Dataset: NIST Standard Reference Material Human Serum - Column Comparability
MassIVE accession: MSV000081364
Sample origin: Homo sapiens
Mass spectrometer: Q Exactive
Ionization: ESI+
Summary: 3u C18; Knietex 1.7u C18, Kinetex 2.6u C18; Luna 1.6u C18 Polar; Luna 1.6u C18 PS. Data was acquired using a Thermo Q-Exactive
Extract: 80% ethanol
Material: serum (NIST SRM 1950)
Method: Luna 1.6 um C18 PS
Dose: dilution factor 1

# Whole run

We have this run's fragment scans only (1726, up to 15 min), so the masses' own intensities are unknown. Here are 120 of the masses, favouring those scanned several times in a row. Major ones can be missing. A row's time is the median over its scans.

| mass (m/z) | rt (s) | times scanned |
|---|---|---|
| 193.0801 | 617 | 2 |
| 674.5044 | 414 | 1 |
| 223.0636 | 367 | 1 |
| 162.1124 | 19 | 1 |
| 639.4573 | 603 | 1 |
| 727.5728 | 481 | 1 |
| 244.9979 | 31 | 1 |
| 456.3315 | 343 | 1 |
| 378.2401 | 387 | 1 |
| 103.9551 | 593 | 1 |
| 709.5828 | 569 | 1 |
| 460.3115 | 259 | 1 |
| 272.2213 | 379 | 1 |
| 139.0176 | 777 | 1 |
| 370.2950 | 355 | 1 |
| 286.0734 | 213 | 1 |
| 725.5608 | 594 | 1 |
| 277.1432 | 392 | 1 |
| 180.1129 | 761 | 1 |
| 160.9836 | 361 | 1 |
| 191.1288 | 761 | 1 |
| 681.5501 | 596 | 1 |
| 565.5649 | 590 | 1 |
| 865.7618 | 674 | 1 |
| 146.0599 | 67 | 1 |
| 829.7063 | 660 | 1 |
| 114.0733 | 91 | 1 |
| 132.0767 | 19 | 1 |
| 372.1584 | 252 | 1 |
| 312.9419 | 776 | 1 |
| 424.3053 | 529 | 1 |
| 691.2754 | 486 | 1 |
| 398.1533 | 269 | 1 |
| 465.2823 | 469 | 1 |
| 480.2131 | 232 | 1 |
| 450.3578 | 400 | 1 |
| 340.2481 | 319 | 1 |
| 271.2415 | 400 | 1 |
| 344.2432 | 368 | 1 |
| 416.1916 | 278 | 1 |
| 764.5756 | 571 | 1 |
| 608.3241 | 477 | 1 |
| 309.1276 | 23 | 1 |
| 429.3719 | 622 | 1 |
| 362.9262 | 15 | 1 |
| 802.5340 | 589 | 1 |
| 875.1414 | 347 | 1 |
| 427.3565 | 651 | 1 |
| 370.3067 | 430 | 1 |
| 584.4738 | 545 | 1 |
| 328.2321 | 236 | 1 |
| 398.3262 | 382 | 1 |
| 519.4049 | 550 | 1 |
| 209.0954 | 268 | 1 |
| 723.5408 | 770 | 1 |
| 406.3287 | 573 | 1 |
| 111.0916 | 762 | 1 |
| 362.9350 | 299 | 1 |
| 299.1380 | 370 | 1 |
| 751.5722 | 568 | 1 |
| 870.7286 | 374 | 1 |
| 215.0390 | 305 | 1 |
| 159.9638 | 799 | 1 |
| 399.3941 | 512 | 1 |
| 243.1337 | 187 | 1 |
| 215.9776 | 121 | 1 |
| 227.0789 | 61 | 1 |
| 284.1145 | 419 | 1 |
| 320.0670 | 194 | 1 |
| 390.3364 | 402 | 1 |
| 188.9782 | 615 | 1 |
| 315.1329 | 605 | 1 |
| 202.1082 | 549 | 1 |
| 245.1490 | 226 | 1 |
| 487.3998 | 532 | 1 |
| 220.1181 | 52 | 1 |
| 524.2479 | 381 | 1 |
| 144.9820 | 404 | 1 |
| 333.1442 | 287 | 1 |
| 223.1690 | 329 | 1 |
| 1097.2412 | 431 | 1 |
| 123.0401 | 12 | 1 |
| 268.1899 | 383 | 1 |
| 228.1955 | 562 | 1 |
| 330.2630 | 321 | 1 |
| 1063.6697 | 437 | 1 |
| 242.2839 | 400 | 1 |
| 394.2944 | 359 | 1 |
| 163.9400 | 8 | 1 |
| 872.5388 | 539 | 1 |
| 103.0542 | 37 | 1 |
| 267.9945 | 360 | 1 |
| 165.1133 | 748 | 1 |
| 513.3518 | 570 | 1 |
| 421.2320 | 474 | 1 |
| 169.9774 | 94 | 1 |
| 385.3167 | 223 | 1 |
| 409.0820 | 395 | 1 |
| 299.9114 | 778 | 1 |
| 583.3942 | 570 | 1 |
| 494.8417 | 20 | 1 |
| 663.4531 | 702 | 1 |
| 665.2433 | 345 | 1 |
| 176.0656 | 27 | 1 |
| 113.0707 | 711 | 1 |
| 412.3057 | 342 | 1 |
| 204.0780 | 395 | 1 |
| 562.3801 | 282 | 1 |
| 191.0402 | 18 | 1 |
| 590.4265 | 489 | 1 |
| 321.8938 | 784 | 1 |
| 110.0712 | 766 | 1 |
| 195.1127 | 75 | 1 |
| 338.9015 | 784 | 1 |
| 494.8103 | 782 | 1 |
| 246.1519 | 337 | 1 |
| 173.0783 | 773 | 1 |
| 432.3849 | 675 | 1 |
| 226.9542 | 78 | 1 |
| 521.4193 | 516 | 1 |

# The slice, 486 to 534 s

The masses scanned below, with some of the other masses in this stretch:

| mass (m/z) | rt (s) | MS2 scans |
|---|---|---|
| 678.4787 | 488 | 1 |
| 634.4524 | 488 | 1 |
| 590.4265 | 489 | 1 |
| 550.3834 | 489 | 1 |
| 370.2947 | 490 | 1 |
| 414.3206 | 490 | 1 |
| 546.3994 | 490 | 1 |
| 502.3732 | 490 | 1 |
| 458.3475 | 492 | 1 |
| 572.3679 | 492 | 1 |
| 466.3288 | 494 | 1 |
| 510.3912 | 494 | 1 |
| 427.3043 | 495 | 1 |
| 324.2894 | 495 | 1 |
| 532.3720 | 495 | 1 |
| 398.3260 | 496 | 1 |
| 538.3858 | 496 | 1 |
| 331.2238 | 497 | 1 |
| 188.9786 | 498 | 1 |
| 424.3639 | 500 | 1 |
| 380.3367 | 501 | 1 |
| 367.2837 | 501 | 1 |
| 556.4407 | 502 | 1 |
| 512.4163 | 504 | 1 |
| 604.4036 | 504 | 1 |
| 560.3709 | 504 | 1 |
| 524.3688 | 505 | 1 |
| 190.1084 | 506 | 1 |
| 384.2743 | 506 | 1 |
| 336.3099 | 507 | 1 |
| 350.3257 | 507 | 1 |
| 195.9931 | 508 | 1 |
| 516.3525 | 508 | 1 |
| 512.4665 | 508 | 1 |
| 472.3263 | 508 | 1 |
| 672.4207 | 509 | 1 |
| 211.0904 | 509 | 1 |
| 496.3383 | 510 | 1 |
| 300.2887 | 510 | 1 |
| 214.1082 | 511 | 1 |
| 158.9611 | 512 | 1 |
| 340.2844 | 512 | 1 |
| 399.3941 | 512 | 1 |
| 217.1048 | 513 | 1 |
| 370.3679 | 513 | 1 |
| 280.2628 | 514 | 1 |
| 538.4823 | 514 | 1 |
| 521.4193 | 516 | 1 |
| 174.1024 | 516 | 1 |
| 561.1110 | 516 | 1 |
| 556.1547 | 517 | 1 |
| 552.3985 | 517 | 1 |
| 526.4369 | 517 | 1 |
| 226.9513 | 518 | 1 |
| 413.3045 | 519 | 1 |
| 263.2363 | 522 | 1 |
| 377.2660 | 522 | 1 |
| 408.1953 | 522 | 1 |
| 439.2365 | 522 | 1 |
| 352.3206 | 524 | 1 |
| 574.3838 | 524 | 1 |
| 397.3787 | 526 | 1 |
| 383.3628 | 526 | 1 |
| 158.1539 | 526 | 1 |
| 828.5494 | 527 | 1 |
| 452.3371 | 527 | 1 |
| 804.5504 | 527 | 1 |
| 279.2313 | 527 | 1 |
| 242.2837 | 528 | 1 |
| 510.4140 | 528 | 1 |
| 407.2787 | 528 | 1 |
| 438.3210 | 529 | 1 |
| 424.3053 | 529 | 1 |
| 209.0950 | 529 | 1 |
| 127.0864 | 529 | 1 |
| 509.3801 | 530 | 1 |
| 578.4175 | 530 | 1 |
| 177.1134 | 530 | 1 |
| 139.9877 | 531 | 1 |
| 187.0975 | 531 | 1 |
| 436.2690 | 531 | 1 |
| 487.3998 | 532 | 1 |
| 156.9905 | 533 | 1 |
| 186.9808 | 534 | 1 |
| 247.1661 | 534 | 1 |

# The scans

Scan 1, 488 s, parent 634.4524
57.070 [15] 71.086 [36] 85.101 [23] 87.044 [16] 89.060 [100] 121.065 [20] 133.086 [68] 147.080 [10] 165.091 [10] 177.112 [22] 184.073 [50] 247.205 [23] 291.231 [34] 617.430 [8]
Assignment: Neutral formula C33H60O10 ([M+NH4]+); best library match Nonoxynol-9, SMILES C(COCCOCCOCCO)OCCOCCOCCOCCOCCOc1ccc(CCCCCCCCC)cc1.

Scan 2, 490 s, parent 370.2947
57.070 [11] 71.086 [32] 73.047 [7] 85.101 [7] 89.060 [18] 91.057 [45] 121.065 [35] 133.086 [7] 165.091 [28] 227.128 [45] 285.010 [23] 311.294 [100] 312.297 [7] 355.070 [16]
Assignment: Peaks explained: 311.294 C20H39O2+, 227.128 C12H19O4+, 121.065 C8H9O+, 71.086 C5H11+. Likely formula C21H36O4 ([M+NH4]+, ion C21H40NO4+). Estimated probability 0.97.
Ranked candidates for C21H36O4 [M+NH4]+:
- CCCCCCC(C)(C)c1ccc(OCCOCCOCCO)cc1, p=0.10
- not listed, p=0.90

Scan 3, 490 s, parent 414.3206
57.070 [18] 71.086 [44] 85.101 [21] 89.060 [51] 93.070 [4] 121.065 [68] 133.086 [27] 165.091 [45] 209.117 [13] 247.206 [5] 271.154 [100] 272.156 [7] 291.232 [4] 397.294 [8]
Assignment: Assigned ions: 271.154 C14H23O5+, 165.091 C10H13O2+, 121.065 C8H9O+. The ion is C23H44NO5+. Estimated probability 1.00.

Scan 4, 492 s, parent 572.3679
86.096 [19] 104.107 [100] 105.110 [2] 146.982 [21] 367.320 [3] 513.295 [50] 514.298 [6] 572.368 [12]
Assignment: Fragment formulas: 513.295 C25H47NaO7P+, 146.982 C2H5NaO4P+, 104.107 C5H14NO+. Likely formula C28H56NO7P ([M+Na]+, ion C28H56NNaO7P+). Estimated probability 0.99. Class: Glycerophospholipids.

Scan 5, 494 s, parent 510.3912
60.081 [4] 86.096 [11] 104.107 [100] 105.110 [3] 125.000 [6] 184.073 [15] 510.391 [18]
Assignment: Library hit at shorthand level: LPC O-18:0 | C26H56NO6P | [M+H]+. Branching and the place of the chain on the backbone are not determined.

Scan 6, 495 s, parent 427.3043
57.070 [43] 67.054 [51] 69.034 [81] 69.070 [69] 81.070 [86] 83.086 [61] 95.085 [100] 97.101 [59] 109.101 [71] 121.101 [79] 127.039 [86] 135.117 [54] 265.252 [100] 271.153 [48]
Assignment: Fragments: 265.252 C18H33O+, 127.039 C6H7O3+, 121.101 C9H13+, 95.085 C7H11+, 81.070 C6H9+, 69.034 C4H5O+. The ion is C24H43O6+. Estimated probability 0.98.

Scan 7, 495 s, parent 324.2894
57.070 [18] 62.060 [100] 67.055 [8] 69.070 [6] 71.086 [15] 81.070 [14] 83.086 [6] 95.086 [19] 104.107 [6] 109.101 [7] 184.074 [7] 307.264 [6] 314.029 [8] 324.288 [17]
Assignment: Fragments are those of a N-acylethanolamine. Mass fits NAE 18:2, C20H37NO2, as [M+H]+.

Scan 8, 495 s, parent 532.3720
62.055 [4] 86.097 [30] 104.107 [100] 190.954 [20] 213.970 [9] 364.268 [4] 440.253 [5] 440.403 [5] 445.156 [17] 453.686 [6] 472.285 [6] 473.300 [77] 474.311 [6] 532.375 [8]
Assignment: Comes out with scan 5, and the two masses fit one molecule, C26H56NO6P, as [M+H]+ there and [M+Na]+ here. Losses from the precursor: C3H9N to 473.300. Probably LPC O-18:0, C26H56NO6P, as [M+Na]+. Another ion of the same compound would help confirm this. Estimated probability 0.72.

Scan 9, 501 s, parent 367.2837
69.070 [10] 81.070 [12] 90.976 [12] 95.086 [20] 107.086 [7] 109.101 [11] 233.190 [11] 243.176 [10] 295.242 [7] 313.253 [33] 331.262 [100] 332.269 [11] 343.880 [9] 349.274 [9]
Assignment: The ion is C22H39O4+. Estimated probability 0.98.

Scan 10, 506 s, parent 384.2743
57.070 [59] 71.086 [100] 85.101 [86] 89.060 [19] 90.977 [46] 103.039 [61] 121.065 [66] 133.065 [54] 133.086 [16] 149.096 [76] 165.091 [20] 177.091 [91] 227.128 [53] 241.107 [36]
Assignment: Peaks explained: 177.091 C11H13O2+, 149.096 C10H13O+, 121.065 C8H9O+, 103.039 C4H7O3+, 85.101 C6H13+, 71.086 C5H11+. Likely formula C21H34O5 ([M+NH4]+, ion C21H38NO5+). Estimated probability 0.86.

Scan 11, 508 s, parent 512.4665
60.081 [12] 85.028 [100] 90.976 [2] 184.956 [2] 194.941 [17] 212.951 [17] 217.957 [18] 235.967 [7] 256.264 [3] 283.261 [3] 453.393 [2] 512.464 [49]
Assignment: Lipid: CAR 24:0 (C31H61NO4, [M+H]+). The spectrum gives chain length, not branching or attachment site.

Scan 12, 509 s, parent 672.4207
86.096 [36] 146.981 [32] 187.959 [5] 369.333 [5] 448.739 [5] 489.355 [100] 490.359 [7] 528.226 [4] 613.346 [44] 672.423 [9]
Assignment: [M+Na]+ of PC 25:1;O, C33H64NO9P. Estimated probability 0.94.

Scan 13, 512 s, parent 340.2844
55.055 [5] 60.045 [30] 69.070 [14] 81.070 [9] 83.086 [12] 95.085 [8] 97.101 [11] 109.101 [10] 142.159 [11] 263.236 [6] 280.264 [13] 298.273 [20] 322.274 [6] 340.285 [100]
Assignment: The ion is C20H38NO3+. Estimated probability 1.00.

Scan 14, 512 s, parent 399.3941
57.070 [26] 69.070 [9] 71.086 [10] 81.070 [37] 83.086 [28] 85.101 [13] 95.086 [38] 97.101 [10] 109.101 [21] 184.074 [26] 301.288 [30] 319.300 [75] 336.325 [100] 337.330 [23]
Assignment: Small ions: 109.101 C8H13+, 95.086 C7H11+, 83.086 C6H11+, 81.070 C6H9+, 57.070 C4H9+. Candidate ion formulas, none certain: C24H51N2O2+ 0.29.

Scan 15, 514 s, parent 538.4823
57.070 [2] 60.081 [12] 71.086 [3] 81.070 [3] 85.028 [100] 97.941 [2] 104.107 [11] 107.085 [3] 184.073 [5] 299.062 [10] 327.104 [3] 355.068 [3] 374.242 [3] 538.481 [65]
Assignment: Fragments: 104.107 C5H14NO+, 85.028 C4H5O2+, 60.081 C3H10N+. The ion is C33H64NO4+. Estimated probability 0.98. Class: Fatty Acyls.

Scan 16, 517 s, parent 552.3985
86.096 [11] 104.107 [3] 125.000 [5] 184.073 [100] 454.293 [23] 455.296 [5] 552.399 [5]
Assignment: Likely formula C28H58NO7P ([M+H]+, ion C28H59NO7P+). Estimated probability 0.92. Class: Glycerophospholipids.

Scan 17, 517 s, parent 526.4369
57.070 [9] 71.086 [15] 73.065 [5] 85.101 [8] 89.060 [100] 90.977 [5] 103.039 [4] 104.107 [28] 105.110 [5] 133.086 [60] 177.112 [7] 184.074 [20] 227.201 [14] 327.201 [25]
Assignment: Small ions: 133.086 C6H13O3+, 104.107 C5H14NO+, 89.060 C4H9O2+, 71.086 C5H11+, 57.070 C4H9+. Commonly read as 133.086 (polyethylene glycol unit), 104.107 (choline), 89.060 (polyethylene glycol unit), though other structures fit.

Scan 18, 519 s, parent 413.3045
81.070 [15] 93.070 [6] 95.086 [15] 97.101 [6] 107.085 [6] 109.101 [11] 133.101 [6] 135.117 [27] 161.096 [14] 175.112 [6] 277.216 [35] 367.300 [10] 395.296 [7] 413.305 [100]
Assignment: Assigned ions: 277.216 C18H29O2+, 135.117 C10H15+, 95.086 C7H11+. The ion is C27H41O3+. Estimated probability 1.00. Class: Steroids and steroid derivatives.

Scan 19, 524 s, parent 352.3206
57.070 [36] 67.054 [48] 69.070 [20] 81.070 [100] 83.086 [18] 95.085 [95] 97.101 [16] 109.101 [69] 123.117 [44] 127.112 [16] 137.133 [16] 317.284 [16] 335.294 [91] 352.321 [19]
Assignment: The ion is C22H42NO2+. Estimated probability 1.00. Class: Fatty Acyls.

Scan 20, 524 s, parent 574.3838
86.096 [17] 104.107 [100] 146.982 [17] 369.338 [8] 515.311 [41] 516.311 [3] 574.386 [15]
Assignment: Fragments: 515.311 C25H49NaO7P+, 146.982 C2H5NaO4P+, 104.107 C5H14NO+. Likely formula C28H58NO7P ([M+Na]+, ion C28H58NNaO7P+). Estimated probability 0.99.

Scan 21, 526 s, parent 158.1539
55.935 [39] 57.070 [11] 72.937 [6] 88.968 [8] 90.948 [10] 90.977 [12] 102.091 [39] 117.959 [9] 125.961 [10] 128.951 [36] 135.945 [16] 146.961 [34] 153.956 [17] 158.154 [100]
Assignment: Losses from the precursor: C4H8 to 102.091. Peaks explained: 102.091 C5H12NO+, 57.070 C4H9+. Likely formula C9H19NO ([M+H]+, ion C9H20NO+).

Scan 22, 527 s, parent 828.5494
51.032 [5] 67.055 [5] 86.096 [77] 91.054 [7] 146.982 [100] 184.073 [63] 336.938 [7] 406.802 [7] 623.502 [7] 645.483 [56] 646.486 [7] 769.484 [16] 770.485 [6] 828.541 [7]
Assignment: Likely formula C46H80NO8P ([M+Na]+, ion C46H80NNaO8P+). Estimated probability 0.82. Class: Glycerophospholipids.

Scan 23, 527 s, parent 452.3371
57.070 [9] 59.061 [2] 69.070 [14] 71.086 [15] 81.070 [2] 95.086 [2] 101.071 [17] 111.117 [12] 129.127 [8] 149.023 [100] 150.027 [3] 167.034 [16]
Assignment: Likely formula C26H42O5 ([M+NH4]+, ion C26H46NO5+). Estimated probability 0.97. Class: Benzene and substituted derivatives.

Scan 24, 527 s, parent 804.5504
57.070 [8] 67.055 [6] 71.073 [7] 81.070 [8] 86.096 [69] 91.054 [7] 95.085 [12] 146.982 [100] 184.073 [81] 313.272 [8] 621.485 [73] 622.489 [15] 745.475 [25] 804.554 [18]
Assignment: Losses from the precursor: C3H9N to 745.475. Assigned product ions: 745.475 C41H71NaO8P+, 146.982 C2H5NaO4P+, 95.085 C7H11+, 86.096 C5H12N+, 81.070 C6H9+, 57.070 C4H9+. Likely formula C44H80NO8P ([M+Na]+, ion C44H80NNaO8P+). Estimated probability 0.75. Class: Glycerophospholipids.

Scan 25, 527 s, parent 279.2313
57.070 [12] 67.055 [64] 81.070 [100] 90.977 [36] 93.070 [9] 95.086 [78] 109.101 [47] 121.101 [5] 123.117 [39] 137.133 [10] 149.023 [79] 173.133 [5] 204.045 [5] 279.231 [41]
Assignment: The ion is C18H31O2+. Estimated probability 1.00.

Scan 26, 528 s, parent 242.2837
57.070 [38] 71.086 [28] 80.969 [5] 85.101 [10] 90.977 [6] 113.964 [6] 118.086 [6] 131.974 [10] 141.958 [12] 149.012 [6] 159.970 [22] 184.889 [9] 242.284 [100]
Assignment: The ion is C16H36N+. This scan alone may not settle the call.

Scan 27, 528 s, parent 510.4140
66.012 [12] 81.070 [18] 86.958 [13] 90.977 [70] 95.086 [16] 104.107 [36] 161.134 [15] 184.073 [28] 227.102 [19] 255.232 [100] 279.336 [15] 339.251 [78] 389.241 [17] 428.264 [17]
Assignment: Best ion formula, uncertain: C30H56NO5+.

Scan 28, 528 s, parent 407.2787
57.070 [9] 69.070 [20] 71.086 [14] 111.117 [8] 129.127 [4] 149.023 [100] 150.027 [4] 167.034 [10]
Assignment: Fragments: 149.023 C8H5O3+, 69.070 C5H9+. Likely formula C24H38O5 ([M+H]+, ion C24H39O5+). Estimated probability 0.97. Class: Benzene and substituted derivatives.

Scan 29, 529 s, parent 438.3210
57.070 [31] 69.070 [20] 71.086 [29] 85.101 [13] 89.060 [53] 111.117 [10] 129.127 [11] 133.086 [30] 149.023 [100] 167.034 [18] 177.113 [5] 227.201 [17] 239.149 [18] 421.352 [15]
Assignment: Fragment formulas: 149.023 C8H5O3+, 71.086 C5H11+, 57.070 C4H9+. Likely formula C25H40O5 ([M+NH4]+, ion C25H44NO5+). Estimated probability 0.81.

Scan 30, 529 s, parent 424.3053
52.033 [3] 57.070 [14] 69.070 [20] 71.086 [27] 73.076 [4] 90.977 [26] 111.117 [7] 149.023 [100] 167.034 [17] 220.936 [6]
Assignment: Elutes with scan 28, and together they fit one molecule, C24H38O5, as [M+H]+ there and [M+NH4]+ here. That would make the ion C24H42NO5+.

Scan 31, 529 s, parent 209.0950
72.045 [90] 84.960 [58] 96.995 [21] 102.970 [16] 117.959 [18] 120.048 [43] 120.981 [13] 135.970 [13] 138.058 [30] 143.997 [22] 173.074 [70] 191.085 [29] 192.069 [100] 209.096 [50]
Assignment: Losses from the precursor: NH3 to 192.069, H2O to 191.085, 2 H2O to 173.074. Candidate ion formulas, none certain: C7H17N2O3S+ 0.82. If right, neutral C7H16N2O3S, [M+H]+. If C7H17N2O3S+: fragments: 192.069 C7H14NO3S+, 173.074 C7H13N2OS+, 72.045 C3H6NO+.

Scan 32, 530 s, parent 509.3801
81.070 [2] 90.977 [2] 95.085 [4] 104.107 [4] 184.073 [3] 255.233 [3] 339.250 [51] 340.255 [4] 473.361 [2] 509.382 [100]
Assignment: Fragment formulas: 339.250 C18H36NaO4+, 255.233 C16H31O2+, 95.085 C7H11+. Best ion formula, uncertain: C28H54NaO6+. Estimated probability 0.50.

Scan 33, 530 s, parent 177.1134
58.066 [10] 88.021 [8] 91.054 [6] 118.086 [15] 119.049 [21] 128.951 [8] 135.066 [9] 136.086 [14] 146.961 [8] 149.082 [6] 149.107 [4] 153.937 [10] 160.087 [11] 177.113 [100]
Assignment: Losses from the precursor: NH3 to 160.087, C2H4 to 149.082, C3H6 to 135.066. The ion is C9H13N4+. Another ion of the same compound would help confirm this.

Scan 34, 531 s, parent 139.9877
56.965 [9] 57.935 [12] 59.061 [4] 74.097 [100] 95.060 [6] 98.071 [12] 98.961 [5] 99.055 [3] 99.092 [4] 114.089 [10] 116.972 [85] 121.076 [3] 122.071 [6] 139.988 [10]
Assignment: Reads as inorganic or metal-containing ion. This scan alone may not settle the call. Estimated probability 0.78.

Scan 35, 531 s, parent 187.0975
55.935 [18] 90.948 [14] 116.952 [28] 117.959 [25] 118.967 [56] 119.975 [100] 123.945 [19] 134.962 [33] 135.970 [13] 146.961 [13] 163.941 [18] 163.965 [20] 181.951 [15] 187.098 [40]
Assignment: Reads as inorganic or metal-containing ion. Estimated probability 0.80.

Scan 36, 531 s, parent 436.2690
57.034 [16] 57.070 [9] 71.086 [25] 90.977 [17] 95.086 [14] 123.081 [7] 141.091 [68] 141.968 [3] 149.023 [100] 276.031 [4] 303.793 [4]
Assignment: Assigned ions: 149.023 C8H5O3+, 141.091 C8H13O2+, 71.086 C5H11+. Likely formula C24H34O6 ([M+NH4]+, ion C24H38NO6+). Estimated probability 0.70. Class: Benzene and substituted derivatives.

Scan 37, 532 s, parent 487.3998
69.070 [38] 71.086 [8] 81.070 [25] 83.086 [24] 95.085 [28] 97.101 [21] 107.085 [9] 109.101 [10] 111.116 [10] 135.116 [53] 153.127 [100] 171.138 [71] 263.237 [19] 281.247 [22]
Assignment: Assigned ions: 171.138 C10H19O2+, 153.127 C10H17O+, 135.116 C10H15+. Likely formula C28H54O6 ([M+H]+, ion C28H55O6+). Estimated probability 0.96. Class: Fatty Acyls.
Ranked candidates for C28H54O6 [M+H]+:
- CCCCCCCCC(O)C(CCCCCCCC(=O)O)OC(=O)CC(C)CCCC(C)(C)O, p=0.14
- CCCCCCCCC(OC(=O)CC(C)CCCC(C)(C)O)C(O)CCCCCCCC(=O)O, p=0.08
- not listed, p=0.78

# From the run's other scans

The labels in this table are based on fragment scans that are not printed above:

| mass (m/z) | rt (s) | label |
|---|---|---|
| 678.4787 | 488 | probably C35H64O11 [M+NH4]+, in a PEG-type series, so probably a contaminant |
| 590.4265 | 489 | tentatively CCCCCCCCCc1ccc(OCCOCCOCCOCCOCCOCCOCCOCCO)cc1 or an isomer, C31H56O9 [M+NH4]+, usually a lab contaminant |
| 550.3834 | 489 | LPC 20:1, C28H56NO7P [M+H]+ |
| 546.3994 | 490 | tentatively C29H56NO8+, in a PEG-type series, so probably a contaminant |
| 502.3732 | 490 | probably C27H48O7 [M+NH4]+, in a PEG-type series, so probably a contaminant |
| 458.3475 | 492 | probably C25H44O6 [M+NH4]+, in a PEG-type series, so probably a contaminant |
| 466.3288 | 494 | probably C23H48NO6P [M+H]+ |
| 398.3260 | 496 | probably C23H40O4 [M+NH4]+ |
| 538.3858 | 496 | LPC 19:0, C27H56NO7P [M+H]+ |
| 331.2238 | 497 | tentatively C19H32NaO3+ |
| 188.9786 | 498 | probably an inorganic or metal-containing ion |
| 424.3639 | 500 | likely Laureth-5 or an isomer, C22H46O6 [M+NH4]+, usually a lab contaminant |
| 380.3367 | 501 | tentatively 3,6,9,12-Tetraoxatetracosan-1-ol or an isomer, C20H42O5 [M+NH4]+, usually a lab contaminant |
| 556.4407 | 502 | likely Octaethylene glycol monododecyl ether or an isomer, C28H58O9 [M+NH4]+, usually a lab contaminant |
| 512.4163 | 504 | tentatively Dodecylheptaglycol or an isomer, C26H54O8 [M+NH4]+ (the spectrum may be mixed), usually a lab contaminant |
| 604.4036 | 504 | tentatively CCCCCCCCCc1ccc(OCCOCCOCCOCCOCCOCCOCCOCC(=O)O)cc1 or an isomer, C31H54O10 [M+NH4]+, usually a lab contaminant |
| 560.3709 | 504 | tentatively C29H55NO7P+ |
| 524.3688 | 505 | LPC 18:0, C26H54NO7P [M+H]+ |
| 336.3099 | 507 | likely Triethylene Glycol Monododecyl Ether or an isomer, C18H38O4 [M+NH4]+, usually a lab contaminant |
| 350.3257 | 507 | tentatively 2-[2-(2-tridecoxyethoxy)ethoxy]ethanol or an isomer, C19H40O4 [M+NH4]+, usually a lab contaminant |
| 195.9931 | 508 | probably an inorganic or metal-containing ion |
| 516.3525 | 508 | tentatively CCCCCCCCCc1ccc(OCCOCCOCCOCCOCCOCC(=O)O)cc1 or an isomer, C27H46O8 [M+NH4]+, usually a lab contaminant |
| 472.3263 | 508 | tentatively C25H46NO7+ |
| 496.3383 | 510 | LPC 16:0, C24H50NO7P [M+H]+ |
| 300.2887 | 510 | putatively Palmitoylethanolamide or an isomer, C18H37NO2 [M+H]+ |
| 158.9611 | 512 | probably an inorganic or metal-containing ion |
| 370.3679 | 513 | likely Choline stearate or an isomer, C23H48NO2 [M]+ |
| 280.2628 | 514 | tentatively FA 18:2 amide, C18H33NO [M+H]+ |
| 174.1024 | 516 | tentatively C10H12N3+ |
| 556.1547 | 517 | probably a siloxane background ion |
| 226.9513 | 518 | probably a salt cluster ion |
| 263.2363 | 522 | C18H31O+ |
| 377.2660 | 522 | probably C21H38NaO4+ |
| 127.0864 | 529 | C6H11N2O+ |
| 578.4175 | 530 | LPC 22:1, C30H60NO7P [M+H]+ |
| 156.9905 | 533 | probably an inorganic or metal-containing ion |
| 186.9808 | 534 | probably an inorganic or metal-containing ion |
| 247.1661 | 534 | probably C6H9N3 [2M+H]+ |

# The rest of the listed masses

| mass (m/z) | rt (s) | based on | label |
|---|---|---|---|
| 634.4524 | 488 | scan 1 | putatively Nonoxynol-9, C33H60O10 [M+NH4]+, usually a lab contaminant |
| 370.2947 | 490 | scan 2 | probably C21H36O4 [M+NH4]+, in a PEG-type series, so probably a contaminant |
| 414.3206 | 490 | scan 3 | C23H44NO5+, in a PEG-type series, so probably a contaminant |
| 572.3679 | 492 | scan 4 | probably C28H56NO7P [M+Na]+ |
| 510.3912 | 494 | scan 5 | putatively LPC O-18:0, C26H56NO6P [M+H]+ |
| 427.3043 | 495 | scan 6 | C24H43O6+ |
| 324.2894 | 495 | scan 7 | NAE 18:2, C20H37NO2 [M+H]+ |
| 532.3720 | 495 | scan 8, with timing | probably [M+Na]+ of the molecule that gives 510.3912 (putatively LPC O-18:0) |
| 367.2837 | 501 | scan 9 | C22H39O4+ |
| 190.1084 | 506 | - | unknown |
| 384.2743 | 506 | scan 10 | probably C21H34O5 [M+NH4]+ |
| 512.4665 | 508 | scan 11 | CAR 24:0, C31H61NO4 [M+H]+ |
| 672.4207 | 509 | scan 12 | PC 25:1;O, C33H64NO9P [M+Na]+ |
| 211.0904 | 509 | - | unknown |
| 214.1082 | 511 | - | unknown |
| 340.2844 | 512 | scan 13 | C20H38NO3+ |
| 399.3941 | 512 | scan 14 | unknown |
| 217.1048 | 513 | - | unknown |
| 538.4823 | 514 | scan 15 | C33H64NO4+ |
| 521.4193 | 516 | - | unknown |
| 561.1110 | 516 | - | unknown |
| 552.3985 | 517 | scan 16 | probably C28H58NO7P [M+H]+ |
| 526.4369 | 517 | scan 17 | unknown |
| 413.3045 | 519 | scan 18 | C27H41O3+ |
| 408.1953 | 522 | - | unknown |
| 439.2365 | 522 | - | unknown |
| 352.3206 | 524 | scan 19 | C22H42NO2+ |
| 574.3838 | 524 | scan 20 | probably C28H58NO7P [M+Na]+ |
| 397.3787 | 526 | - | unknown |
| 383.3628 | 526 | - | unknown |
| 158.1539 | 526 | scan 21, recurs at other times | probably C9H19NO [M+H]+ (perhaps background, or a peak's tail) |
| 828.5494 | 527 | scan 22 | probably C46H80NO8P [M+Na]+ |
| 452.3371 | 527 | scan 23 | probably C26H42O5 [M+NH4]+ |
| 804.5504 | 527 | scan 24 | probably C44H80NO8P [M+Na]+ |
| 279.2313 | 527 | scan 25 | C18H31O2+ |
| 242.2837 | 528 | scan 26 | probably C16H36N+ |
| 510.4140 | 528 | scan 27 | tentatively C30H56NO5+ |
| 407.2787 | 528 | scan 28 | probably C24H38O5 [M+H]+ |
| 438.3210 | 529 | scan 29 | probably C25H40O5 [M+NH4]+ |
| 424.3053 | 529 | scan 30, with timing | probably [M+NH4]+ of the molecule that gives 407.2787 (C24H38O5) |
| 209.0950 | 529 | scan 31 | unknown |
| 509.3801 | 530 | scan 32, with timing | probably [M+Na]+ of the molecule that gives 487.3998 (C28H54O6) |
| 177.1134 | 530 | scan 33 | probably C9H13N4+ |
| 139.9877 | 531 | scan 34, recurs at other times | probably an inorganic or metal-containing ion (perhaps background, or a peak's tail) |
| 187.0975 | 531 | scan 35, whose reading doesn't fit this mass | unknown |
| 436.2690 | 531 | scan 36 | probably C24H34O6 [M+NH4]+ |
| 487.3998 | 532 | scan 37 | probably C28H54O6 [M+H]+ |

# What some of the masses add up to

- At 494 s, 2 masses probably come from one molecule, putatively LPC O-18:0 (C26H56NO6P): 510.3912 [M+H]+ and 532.3720 [M+Na]+.
- At 528 s, 2 masses probably come from one molecule, C24H38O5: 407.2787 [M+H]+ and 424.3053 [M+NH4]+.
- At 532 s, 2 masses probably come from one molecule, C28H54O6: 487.3998 [M+H]+ and 509.3801 [M+Na]+.